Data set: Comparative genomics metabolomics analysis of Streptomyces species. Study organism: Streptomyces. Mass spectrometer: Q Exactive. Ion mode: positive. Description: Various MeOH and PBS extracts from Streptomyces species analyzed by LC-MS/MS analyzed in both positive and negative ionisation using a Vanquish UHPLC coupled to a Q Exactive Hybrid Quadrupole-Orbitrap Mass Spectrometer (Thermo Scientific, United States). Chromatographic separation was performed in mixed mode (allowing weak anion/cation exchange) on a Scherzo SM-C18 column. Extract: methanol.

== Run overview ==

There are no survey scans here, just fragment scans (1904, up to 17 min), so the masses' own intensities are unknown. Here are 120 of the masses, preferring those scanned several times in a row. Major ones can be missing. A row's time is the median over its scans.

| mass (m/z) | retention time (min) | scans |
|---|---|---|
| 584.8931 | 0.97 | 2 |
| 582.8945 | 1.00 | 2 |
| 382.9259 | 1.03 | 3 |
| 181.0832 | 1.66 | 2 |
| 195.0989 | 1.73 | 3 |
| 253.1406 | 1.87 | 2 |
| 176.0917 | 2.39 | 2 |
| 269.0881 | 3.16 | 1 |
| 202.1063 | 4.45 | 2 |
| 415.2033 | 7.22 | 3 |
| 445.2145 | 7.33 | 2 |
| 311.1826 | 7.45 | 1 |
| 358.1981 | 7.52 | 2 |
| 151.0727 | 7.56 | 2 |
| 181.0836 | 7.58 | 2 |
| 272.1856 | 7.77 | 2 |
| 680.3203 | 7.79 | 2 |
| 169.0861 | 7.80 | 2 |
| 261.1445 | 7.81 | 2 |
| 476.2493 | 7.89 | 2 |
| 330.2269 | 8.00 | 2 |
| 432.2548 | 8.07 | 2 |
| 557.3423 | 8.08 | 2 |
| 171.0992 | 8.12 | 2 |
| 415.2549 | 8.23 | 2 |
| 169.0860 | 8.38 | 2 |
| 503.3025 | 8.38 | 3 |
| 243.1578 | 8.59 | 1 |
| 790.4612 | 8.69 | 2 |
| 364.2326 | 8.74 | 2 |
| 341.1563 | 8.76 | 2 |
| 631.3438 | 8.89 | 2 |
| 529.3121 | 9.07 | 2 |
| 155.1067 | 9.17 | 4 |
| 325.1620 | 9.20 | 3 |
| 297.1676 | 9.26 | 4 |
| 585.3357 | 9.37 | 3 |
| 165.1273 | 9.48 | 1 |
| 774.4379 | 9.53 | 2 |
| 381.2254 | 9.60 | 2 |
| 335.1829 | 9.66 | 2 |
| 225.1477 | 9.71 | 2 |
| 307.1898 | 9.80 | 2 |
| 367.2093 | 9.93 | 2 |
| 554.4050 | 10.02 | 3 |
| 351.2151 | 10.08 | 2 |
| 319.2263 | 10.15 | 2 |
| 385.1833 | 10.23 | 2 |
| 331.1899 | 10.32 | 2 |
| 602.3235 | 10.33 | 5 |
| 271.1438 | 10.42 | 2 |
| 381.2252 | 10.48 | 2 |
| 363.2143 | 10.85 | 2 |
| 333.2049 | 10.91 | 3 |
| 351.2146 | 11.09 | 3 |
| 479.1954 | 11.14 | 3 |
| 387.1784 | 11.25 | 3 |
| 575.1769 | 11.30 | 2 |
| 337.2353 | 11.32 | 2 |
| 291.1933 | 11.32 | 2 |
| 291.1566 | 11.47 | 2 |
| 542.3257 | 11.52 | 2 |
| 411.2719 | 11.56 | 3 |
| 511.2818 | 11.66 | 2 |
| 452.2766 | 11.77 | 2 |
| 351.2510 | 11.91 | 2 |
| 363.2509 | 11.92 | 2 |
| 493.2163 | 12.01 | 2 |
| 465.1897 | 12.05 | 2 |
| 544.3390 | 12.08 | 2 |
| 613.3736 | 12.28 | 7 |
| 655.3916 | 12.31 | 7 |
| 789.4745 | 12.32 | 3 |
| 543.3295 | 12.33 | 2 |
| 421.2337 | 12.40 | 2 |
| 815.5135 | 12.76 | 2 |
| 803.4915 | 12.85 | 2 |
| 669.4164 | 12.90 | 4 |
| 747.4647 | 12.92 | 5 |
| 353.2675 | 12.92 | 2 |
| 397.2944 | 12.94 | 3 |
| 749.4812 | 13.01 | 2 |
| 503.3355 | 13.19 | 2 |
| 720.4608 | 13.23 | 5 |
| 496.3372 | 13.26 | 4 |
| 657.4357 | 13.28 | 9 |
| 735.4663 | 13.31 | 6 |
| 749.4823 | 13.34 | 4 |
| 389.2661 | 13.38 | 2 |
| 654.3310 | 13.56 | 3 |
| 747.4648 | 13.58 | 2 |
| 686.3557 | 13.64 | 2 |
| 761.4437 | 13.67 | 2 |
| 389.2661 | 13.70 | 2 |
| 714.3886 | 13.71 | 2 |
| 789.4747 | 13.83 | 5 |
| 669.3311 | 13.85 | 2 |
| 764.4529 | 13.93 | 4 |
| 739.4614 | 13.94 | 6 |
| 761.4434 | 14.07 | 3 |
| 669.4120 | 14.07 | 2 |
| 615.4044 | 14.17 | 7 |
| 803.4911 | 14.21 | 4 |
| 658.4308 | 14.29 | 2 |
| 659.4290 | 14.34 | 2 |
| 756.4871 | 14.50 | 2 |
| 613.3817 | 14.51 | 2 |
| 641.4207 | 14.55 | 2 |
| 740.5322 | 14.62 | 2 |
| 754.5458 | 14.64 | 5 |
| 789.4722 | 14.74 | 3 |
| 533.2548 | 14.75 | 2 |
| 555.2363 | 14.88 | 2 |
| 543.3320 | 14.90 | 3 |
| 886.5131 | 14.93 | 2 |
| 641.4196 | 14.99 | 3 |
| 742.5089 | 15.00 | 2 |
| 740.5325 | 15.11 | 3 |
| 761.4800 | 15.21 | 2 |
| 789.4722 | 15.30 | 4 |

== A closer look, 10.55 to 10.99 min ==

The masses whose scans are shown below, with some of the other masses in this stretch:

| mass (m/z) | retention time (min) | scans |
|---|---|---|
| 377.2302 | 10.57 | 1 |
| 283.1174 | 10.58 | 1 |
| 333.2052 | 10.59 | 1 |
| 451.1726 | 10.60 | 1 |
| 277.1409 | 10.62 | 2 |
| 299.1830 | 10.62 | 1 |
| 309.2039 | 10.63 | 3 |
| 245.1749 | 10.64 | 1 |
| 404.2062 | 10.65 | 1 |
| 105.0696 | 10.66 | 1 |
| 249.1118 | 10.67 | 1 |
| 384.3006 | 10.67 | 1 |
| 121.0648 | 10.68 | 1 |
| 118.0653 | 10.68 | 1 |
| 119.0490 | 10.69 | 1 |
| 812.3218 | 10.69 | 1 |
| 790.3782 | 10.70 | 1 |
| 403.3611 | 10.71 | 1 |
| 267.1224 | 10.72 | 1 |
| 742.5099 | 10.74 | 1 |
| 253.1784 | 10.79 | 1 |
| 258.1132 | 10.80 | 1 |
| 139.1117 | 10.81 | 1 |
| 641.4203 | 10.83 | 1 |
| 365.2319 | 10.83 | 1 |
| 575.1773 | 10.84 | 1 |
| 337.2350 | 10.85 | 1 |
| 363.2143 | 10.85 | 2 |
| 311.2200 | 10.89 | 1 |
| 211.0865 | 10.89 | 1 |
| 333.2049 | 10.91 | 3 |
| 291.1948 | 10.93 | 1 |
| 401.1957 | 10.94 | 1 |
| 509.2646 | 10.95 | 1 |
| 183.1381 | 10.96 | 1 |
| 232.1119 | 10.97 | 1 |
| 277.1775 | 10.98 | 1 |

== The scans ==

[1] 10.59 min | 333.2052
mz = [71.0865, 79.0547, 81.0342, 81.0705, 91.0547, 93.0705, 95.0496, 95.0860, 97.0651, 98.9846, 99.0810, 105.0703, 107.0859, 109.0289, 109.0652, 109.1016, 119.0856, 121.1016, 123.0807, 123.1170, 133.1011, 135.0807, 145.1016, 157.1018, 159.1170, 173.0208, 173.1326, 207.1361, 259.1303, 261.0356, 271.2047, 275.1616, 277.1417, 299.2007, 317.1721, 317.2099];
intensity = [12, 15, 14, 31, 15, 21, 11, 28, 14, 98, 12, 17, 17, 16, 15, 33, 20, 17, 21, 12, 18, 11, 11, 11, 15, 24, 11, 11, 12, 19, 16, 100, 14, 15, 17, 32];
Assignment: Best ion formula, uncertain: C20H29O4+. (p = 0.89).
Fragment ions:
  173.1326: C13H17+
  159.1170: C12H15+
  157.1018: C12H13+
  145.1016: C11H13+
  135.0807: C9H11O+
  133.1011: C10H13+
  123.1170: C9H15+
  123.0807: C8H11O+
  121.1016: C9H13+
  119.0856: C9H11+
  109.1016: C8H13+
  109.0652: C7H9O+
  109.0289: C6H5O2+
  107.0859: C8H11+
  105.0703: C8H9+
  99.0810: C6H11O+
  97.0651: C6H9O+
  95.0860: C7H11+
  95.0496: C6H7O+
  93.0705: C7H9+
  91.0547: C7H7+
  81.0705: C6H9+
  81.0342: C5H5O+
  79.0547: C6H7+
  71.0865: C5H11+

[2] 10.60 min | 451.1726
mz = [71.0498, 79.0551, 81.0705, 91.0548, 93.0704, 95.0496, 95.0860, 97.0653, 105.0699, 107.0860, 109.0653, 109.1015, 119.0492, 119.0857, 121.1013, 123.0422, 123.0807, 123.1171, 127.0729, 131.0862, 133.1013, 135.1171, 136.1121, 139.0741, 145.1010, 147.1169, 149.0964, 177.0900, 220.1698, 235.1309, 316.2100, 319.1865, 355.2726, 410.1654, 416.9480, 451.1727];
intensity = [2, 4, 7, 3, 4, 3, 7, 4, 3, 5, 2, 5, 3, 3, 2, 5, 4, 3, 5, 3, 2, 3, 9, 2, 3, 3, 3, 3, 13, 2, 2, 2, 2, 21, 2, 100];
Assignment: Fragments with one fitting formula: 149.0964 C10H13O+, 147.1169 C11H15+, 145.1010 C11H13+, 136.1121 C9H14N+, 135.1171 C10H15+, 133.1013 C10H13+, 131.0862 C10H11+, 123.1171 C9H15+, 123.0807 C8H11O+, 121.1013 C9H13+, 119.0857 C9H11+, 109.1015 C8H13+, 109.0653 C7H9O+, 107.0860 C8H11+, 105.0699 C8H9+, 97.0653 C6H9O+, 95.0860 C7H11+, 95.0496 C6H7O+, 93.0704 C7H9+, 91.0548 C7H7+, 81.0705 C6H9+, 71.0498 C4H7O+. No formula scored well. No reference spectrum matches.

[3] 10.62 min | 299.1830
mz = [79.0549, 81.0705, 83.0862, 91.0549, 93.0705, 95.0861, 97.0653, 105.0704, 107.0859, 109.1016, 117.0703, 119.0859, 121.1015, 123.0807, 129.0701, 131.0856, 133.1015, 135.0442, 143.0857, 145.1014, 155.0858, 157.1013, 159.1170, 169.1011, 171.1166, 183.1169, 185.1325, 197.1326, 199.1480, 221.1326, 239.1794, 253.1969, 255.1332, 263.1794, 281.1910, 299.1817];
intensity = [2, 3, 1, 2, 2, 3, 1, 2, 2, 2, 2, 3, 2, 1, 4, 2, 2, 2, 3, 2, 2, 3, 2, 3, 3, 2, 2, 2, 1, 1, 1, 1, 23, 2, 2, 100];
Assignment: Fragments with one fitting formula: 169.1011 C13H13+, 159.1170 C12H15+, 157.1013 C12H13+, 155.0858 C12H11+, 145.1014 C11H13+, 143.0857 C11H11+, 133.1015 C10H13+, 131.0856 C10H11+, 129.0701 C10H9+, 121.1015 C9H13+, 119.0859 C9H11+, 117.0703 C9H9+, 109.1016 C8H13+, 107.0859 C8H11+, 105.0704 C8H9+, 95.0861 C7H11+, 93.0705 C7H9+, 91.0549 C7H7+, 81.0705 C6H9+, 79.0549 C6H7+. No formula scored well. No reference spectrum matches.

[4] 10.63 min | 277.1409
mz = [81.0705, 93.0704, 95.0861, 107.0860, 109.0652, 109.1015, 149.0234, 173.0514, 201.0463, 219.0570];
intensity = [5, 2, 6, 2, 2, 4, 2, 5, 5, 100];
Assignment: Best ion formula, uncertain: C14H22NaO4+. Another ion of the same compound would help confirm this. Some main peaks are unassigned, so the spectrum may be mixed.

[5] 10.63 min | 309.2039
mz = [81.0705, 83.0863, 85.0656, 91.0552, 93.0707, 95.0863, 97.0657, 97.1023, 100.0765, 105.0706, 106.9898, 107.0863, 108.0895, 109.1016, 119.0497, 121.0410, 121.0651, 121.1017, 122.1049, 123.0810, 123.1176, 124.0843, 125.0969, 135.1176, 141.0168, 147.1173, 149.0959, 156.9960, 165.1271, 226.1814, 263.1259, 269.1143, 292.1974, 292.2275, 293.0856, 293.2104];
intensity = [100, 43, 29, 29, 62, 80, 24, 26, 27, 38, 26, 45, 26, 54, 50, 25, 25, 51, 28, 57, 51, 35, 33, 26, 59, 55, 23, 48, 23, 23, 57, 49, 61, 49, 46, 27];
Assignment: Fragments with one fitting formula: 125.0969 C8H13O+, 123.1176 C9H15+, 109.1016 C8H13+, 107.0863 C8H11+, 105.0706 C8H9+, 100.0765 C5H10NO+, 95.0863 C7H11+, 93.0707 C7H9+, 83.0863 C6H11+, 81.0705 C6H9+. No formula scored well. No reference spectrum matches.

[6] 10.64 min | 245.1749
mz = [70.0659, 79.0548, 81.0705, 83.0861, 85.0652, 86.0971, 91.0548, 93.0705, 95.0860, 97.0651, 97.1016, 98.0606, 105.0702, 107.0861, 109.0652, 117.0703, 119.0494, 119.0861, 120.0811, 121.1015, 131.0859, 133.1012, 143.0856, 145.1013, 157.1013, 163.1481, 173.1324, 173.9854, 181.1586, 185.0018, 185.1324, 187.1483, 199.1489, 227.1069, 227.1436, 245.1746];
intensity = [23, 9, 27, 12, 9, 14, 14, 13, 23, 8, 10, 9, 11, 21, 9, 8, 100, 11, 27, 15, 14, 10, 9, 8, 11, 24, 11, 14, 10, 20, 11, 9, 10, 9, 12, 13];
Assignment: Fragments with one fitting formula: 120.0811 C8H10N+, 97.1016 C7H13+, 97.0651 C6H9O+, 95.0860 C7H11+, 86.0971 C5H12N+, 85.0652 C5H9O+, 83.0861 C6H11+, 81.0705 C6H9+, 70.0659 C4H8N+. Possible markers: 120.0811 (phenylalanine immonium), 70.0659 (proline immonium). No formula scored well. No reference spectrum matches.

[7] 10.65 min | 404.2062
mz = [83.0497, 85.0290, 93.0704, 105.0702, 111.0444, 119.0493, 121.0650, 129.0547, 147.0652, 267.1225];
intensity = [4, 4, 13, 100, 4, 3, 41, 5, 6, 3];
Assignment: C22H30NO6+; most likely C22H26O6 as [M+NH4]+. No structure assigned. (p = 0.97).
Chance of each structure for C22H26O6 [M+NH4]+:
  0.47 Cc1ccc(C2OC3COC(c4ccc(C)cc4)OC3C(C(O)CO)O2)cc1
  0.09 Cc1ccc(C2OCC(C(O)C(O)C3COC(c4ccc(C)cc4)O3)O2)cc1
  0.04 Cc1ccccc1C1OC2COC(c3ccccc3C)OC2C(C(O)CO)O1
  0.03 Cc1ccc(C2OCC(C3OC(c4ccc(C)cc4)OC3C(O)CO)O2)cc1
  0.37 something else
Fragment ions:
  147.0652: C6H11O4+
  129.0547: C6H9O3+
  121.0650: C8H9O+
  105.0702: C8H9+
  93.0704: C7H9+

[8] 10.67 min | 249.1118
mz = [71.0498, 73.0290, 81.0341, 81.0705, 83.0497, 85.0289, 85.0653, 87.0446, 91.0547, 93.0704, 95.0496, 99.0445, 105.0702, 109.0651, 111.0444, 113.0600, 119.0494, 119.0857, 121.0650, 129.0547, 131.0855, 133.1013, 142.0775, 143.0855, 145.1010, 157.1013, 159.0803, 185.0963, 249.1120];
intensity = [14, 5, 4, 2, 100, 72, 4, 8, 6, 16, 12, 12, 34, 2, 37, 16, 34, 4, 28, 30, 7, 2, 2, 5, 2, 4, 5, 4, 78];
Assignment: Ion formula C14H17O4+; adduct and structure open. (p = 0.99).
Fragment ions:
  249.1120: C14H17O4+ (precursor)
  159.0803: C11H11O+ loss of C3H6O3
  157.1013: C12H13+ loss of C2H4O4
  143.0855: C11H11+
  131.0855: C10H11+
  129.0547: C6H9O3+
  121.0650: C8H9O+
  119.0857: C9H11+
  119.0494: C8H7O+
  113.0600: C6H9O2+
  111.0444: C6H7O2+
  105.0702: C8H9+
  99.0445: C5H7O2+
  95.0496: C6H7O+
  93.0704: C7H9+
  91.0547: C7H7+
  87.0446: C4H7O2+
  85.0653: C5H9O+
  85.0289: C4H5O2+
  83.0497: C5H7O+
  73.0290: C3H5O2+
  71.0498: C4H7O+

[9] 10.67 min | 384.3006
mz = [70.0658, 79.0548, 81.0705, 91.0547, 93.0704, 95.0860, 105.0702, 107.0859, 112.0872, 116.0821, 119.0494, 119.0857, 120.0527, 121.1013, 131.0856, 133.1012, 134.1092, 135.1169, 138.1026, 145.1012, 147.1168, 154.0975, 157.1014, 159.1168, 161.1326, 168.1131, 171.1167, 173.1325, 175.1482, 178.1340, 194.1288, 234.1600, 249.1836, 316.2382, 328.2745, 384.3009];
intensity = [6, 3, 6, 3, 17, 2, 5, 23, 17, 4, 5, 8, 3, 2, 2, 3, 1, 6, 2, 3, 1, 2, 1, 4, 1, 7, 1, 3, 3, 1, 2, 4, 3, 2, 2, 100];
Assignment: Best ion formula, uncertain: C24H38N3O+. (p = 0.86).
Fragment ions:
  384.3009: C24H38N3O+ (precursor)
  328.2745: C21H34N3+ loss of C3H4O
  316.2382: C19H30N3O+ loss of C5H8
  249.1836: C14H23N3O+•
  234.1600: C13H20N3O+
  194.1288: C10H16N3O+
  178.1340: C10H16N3+
  175.1482: C13H19+
  173.1325: C13H17+
  171.1167: C13H15+
  168.1131: C8H14N3O+
  161.1326: C12H17+
  159.1168: C12H15+
  157.1014: C12H13+
  154.0975: C7H12N3O+
  147.1168: C11H15+
  145.1012: C11H13+
  138.1026: C7H12N3+
  135.1169: C10H15+
  133.1012: C10H13+
  131.0856: C10H11+
  121.1013: C9H13+
  119.0857: C9H11+
  119.0494: C8H7O+
  116.0821: C4H10N3O+
  112.0872: C5H10N3+
  107.0859: C8H11+
  105.0702: C8H9+
  95.0860: C7H11+
  93.0704: C7H9+
  91.0547: C7H7+
  81.0705: C6H9+
  79.0548: C6H7+
  70.0658: C4H8N+

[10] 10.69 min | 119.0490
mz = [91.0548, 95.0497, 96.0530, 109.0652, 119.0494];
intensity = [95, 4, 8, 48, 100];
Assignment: Ion formula C8H7O+; adduct and structure open. (p = 1.00).
Fragment ions:
  119.0494: C8H7O+ (precursor)
  91.0548: C7H7+ loss of CO

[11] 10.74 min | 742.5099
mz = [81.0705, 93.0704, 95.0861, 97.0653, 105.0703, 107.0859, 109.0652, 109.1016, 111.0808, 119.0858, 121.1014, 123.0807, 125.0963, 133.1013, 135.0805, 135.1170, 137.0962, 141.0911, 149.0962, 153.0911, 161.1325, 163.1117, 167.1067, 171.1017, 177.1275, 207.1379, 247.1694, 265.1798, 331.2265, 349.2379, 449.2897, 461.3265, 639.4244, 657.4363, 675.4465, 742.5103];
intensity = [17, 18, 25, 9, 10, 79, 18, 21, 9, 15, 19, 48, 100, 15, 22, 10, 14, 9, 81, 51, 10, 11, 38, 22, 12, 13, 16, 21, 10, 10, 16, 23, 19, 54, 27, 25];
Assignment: Tentatively Nigericin, COC1CC(CC2CCC(C)C(C(C)C(=O)O)O2)OC2(OC(C)(C3CCC(C)(C4OC(C5OC(O)(CO)C(C)CC5C)CC4C)O3)CC2C)C1C (C40H68O11, [M+NH4]+). (p = 0.53).
Chance of each structure for C40H68O11 [M+NH4]+:
  0.53 Nigericin, COC1CC(CC2CCC(C)C(C(C)C(=O)O)O2)OC2(OC(C)(C3CCC(C)(C4OC(C5OC(O)(CO)C(C)CC5C)CC4C)O3)CC2C)C1C
  0.12 Abierixin, COC1CC(CC(O)CCC(C)C=C(C)C(=O)O)OC2(OC(C)(C3CCC(C)(C4OC(C5OC(O)(CO)C(C)CC5C)CC4C)O3)CC2C)C1C
  0.04 CC1CC(C)C(O)(CO)OC1C1CC(C)C(C2(C)CCC(C3(C)CC(C)C4(OC(CC5CCC(C)C(C(C)C(=O)O)O5)CC(CO)C4C)O3)O2)O1
  0.31 something else
Fragment ions:
  742.5103: C40H72NO11+ (precursor)
  675.4465: C39H63O9+
  657.4363: C39H61O8+
  461.3265: C28H45O5+
  449.2897: C26H41O6+
  349.2379: C21H33O4+
  331.2265: C21H31O3+
  265.1798: C16H25O3+
  247.1694: C16H23O2+
  207.1379: C13H19O2+
  177.1275: C12H17O+
  171.1017: C9H15O3+
  167.1067: C10H15O2+
  163.1117: C11H15O+
  161.1325: C12H17+
  153.0911: C9H13O2+
  149.0962: C10H13O+
  141.0911: C8H13O2+
  137.0962: C9H13O+
  135.1170: C10H15+
  135.0805: C9H11O+
  133.1013: C10H13+
  125.0963: C8H13O+
  123.0807: C8H11O+
  121.1014: C9H13+
  119.0858: C9H11+
  111.0808: C7H11O+
  109.1016: C8H13+
  109.0652: C7H9O+
  107.0859: C8H11+
  105.0703: C8H9+
  97.0653: C6H9O+
  95.0861: C7H11+
  93.0704: C7H9+
  81.0705: C6H9+

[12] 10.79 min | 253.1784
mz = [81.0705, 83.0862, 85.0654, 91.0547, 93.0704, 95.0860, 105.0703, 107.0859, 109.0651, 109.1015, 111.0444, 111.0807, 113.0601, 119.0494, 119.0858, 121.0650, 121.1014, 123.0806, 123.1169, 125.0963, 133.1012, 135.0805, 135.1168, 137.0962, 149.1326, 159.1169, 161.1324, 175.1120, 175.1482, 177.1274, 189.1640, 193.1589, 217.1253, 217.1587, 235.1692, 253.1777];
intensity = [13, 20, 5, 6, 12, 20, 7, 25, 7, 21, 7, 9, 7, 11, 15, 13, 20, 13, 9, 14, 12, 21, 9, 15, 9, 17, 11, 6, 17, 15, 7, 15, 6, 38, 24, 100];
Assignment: Mass differences fit H2O to 235.1692, 2 H2O to 217.1587, C2H4O2 to 193.1589, CH2O2 + H2O to 189.1640. Fragments with one fitting formula: 161.1324 C12H17+, 149.1326 C11H17+, 137.0962 C9H13O+, 135.1168 C10H15+, 135.0805 C9H11O+, 133.1012 C10H13+, 125.0963 C8H13O+, 123.1169 C9H15+, 123.0806 C8H11O+, 121.1014 C9H13+, 121.0650 C8H9O+, 119.0858 C9H11+, 113.0601 C6H9O2+, 111.0807 C7H11O+, 111.0444 C6H7O2+, 109.1015 C8H13+, 109.0651 C7H9O+, 107.0859 C8H11+, 105.0703 C8H9+, 95.0860 C7H11+, 93.0704 C7H9+, 91.0547 C7H7+, 85.0654 C5H9O+, 83.0862 C6H11+. Possible markers: 91.0547 (benzyl or tropylium). No formula scored well. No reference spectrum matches.

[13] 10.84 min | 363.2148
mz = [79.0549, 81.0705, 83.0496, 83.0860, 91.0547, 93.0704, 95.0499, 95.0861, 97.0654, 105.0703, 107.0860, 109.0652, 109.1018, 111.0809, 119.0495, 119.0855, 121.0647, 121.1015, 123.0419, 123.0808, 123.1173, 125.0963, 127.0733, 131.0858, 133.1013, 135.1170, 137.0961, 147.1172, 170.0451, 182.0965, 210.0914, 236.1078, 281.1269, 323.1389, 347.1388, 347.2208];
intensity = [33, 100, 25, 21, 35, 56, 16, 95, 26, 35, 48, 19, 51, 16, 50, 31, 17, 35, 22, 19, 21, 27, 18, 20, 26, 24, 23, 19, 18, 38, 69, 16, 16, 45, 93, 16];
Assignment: Best ion formula, uncertain: C19H32NaO5+. Another ion of the same compound would help confirm this. (p = 0.53).
Fragment ions:
  147.1172: C11H15+
  137.0961: C9H13O+
  135.1170: C10H15+
  133.1013: C10H13+
  131.0858: C10H11+
  127.0733: C5H12NaO2+
  125.0963: C8H13O+
  123.1173: C9H15+
  123.0808: C8H11O+
  123.0419: C5H8NaO2+
  121.1015: C9H13+
  121.0647: C8H9O+
  119.0855: C9H11+
  119.0495: C8H7O+
  111.0809: C7H11O+
  109.1018: C8H13+
  109.0652: C7H9O+
  107.0860: C8H11+
  105.0703: C8H9+
  97.0654: C6H9O+
  95.0861: C7H11+
  95.0499: C6H7O+
  93.0704: C7H9+
  91.0547: C7H7+
  83.0860: C6H11+
  83.0496: C5H7O+
  81.0705: C6H9+
  79.0549: C6H7+

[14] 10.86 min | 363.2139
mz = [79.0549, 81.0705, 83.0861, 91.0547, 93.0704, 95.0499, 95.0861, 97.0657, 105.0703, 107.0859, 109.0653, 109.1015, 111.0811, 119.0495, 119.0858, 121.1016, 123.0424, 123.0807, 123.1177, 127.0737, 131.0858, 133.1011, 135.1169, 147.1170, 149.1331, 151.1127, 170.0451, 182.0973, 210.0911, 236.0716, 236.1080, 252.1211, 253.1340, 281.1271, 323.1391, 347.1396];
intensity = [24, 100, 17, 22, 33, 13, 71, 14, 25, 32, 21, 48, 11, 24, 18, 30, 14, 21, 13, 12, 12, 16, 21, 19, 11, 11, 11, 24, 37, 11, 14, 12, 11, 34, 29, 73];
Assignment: Ion formula C19H32NaO5+; adduct and structure open. Another ion of the same compound would help confirm this. (p = 0.90).
Fragment ions:
  151.1127: C10H15O+
  149.1331: C11H17+
  147.1170: C11H15+
  135.1169: C10H15+
  133.1011: C10H13+
  131.0858: C10H11+
  127.0737: C5H12NaO2+
  123.1177: C9H15+
  123.0807: C8H11O+
  123.0424: C5H8NaO2+
  121.1016: C9H13+
  119.0858: C9H11+
  119.0495: C8H7O+
  111.0811: C7H11O+
  109.1015: C8H13+
  109.0653: C7H9O+
  107.0859: C8H11+
  105.0703: C8H9+
  97.0657: C6H9O+
  95.0861: C7H11+
  95.0499: C6H7O+
  93.0704: C7H9+
  91.0547: C7H7+
  83.0861: C6H11+
  81.0705: C6H9+
  79.0549: C6H7+

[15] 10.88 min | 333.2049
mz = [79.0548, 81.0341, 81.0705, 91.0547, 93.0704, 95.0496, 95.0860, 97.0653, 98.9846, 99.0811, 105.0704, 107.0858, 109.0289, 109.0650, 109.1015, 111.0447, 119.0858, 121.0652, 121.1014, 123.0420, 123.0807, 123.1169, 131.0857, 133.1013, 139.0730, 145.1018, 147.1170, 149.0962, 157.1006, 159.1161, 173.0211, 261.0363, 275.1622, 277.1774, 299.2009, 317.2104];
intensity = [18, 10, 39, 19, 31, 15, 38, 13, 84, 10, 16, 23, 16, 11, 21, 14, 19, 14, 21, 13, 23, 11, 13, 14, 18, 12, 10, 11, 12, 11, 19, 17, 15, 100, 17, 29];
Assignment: Best ion formula, uncertain: C20H29O4+. (p = 0.77).
Fragment ions:
  157.1006: C12H13+
  149.0962: C10H13O+
  147.1170: C11H15+
  145.1018: C11H13+
  133.1013: C10H13+
  131.0857: C10H11+
  123.1169: C9H15+
  123.0807: C8H11O+
  121.1014: C9H13+
  121.0652: C8H9O+
  119.0858: C9H11+
  111.0447: C6H7O2+
  109.1015: C8H13+
  109.0650: C7H9O+
  109.0289: C6H5O2+
  107.0858: C8H11+
  105.0704: C8H9+
  99.0811: C6H11O+
  97.0653: C6H9O+
  95.0860: C7H11+
  95.0496: C6H7O+
  93.0704: C7H9+
  91.0547: C7H7+
  81.0705: C6H9+
  81.0341: C5H5O+
  79.0548: C6H7+

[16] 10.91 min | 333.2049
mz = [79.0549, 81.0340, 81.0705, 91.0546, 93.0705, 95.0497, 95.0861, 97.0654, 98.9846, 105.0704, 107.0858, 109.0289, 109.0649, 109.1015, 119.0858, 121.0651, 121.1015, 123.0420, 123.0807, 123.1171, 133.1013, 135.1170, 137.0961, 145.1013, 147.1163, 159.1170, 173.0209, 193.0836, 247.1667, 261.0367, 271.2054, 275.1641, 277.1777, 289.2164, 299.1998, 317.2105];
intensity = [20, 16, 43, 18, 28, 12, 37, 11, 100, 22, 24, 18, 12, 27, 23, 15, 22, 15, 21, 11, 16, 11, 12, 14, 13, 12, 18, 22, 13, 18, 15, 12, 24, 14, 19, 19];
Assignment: C20H29O4+; most likely C20H28O4 as [M+H]+. No structure assigned. A better scan would help confirm this. (p = 0.78).
Chance of each structure for C20H28O4 [M+H]+:
  0.07 pinusolidic acid, C=C1CCC2C(C)(C(=O)O)CCCC2(C)C1CCC1=CCOC1=O
  0.03 CC1=CC(=O)CC2C1(C)CCC(C)C2(C)CCC1=CC(=O)OC1O
  0.90 something else
Fragment ions:
  289.2164: C19H29O2+ loss of CO2
  275.1641: C17H23O3+ loss of C3H6O
  271.2054: C19H27O+ loss of CH2O3
  159.1170: C12H15+
  147.1163: C11H15+
  145.1013: C11H13+
  137.0961: C9H13O+
  135.1170: C10H15+
  133.1013: C10H13+
  123.1171: C9H15+
  123.0807: C8H11O+
  121.1015: C9H13+
  121.0651: C8H9O+
  119.0858: C9H11+
  109.1015: C8H13+
  109.0649: C7H9O+
  109.0289: C6H5O2+
  107.0858: C8H11+
  105.0704: C8H9+
  97.0654: C6H9O+
  95.0861: C7H11+
  95.0497: C6H7O+
  93.0705: C7H9+
  91.0546: C7H7+
  81.0705: C6H9+
  81.0340: C5H5O+
  79.0549: C6H7+

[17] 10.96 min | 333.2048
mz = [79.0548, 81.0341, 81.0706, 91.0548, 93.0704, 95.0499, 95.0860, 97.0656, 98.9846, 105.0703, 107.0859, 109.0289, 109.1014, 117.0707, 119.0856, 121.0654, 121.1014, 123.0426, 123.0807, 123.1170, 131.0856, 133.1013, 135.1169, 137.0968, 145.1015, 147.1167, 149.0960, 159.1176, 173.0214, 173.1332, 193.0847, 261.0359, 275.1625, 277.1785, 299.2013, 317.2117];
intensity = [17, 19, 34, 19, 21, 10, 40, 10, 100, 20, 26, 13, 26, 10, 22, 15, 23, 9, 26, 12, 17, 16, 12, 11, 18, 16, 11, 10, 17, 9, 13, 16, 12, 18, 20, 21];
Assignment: Best ion formula, uncertain: C20H29O4+. (p = 0.89).
Fragment ions:
  173.1332: C13H17+
  159.1176: C12H15+
  149.0960: C10H13O+
  147.1167: C11H15+
  145.1015: C11H13+
  137.0968: C9H13O+
  135.1169: C10H15+
  133.1013: C10H13+
  131.0856: C10H11+
  123.1170: C9H15+
  123.0807: C8H11O+
  121.1014: C9H13+
  121.0654: C8H9O+
  119.0856: C9H11+
  117.0707: C9H9+
  109.1014: C8H13+
  109.0289: C6H5O2+
  107.0859: C8H11+
  105.0703: C8H9+
  97.0656: C6H9O+
  95.0860: C7H11+
  95.0499: C6H7O+
  93.0704: C7H9+
  91.0548: C7H7+
  81.0706: C6H9+
  81.0341: C5H5O+
  79.0548: C6H7+

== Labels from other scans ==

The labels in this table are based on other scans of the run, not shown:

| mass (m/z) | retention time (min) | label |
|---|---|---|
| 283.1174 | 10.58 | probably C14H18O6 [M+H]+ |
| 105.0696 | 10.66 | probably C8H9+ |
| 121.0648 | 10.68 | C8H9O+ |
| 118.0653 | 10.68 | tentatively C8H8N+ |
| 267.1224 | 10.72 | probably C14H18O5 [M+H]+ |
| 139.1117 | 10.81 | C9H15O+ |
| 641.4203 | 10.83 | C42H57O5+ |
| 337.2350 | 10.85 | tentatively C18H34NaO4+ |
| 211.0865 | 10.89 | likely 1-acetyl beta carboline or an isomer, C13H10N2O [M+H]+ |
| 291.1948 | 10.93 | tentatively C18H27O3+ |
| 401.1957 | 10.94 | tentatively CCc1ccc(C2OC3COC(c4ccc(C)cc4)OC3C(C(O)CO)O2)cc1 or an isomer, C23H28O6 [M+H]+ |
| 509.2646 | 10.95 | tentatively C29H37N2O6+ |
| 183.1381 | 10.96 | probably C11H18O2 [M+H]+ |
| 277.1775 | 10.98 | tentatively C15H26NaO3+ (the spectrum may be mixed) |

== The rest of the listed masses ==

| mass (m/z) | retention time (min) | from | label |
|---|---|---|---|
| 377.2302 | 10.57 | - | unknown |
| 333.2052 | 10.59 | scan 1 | tentatively C20H29O4+ |
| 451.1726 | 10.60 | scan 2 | unknown |
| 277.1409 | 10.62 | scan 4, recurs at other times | tentatively C14H22NaO4+ (the spectrum may be mixed) (perhaps background, or a peak's tail) |
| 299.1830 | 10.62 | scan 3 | unknown |
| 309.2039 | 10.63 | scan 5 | unknown |
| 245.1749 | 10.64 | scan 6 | unknown |
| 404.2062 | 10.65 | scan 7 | probably C22H26O6 [M+NH4]+ |
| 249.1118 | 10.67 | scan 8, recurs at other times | C14H17O4+ (perhaps background, or a peak's tail) |
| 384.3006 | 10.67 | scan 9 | tentatively C24H38N3O+ |
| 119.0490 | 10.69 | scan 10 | C8H7O+ |
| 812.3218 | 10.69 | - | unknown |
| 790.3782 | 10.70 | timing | probably [2M+NH4]+ of the molecule that gives 404.2062 (C22H26O6) |
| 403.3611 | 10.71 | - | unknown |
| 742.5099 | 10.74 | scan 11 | tentatively Nigericin, C40H68O11 [M+NH4]+ |
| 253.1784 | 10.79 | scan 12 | unknown |
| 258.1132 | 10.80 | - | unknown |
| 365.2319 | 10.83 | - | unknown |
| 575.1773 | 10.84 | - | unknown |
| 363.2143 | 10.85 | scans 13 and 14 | tentatively C19H32NaO5+ |
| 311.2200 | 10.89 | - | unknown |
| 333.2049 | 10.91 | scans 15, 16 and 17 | probably C20H28O4 [M+H]+ |
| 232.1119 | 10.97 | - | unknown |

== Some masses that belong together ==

- At 10.65 min, 2 masses probably come from one molecule, C22H26O6: 404.2062 [M+NH4]+ and 790.3782 [2M+NH4]+.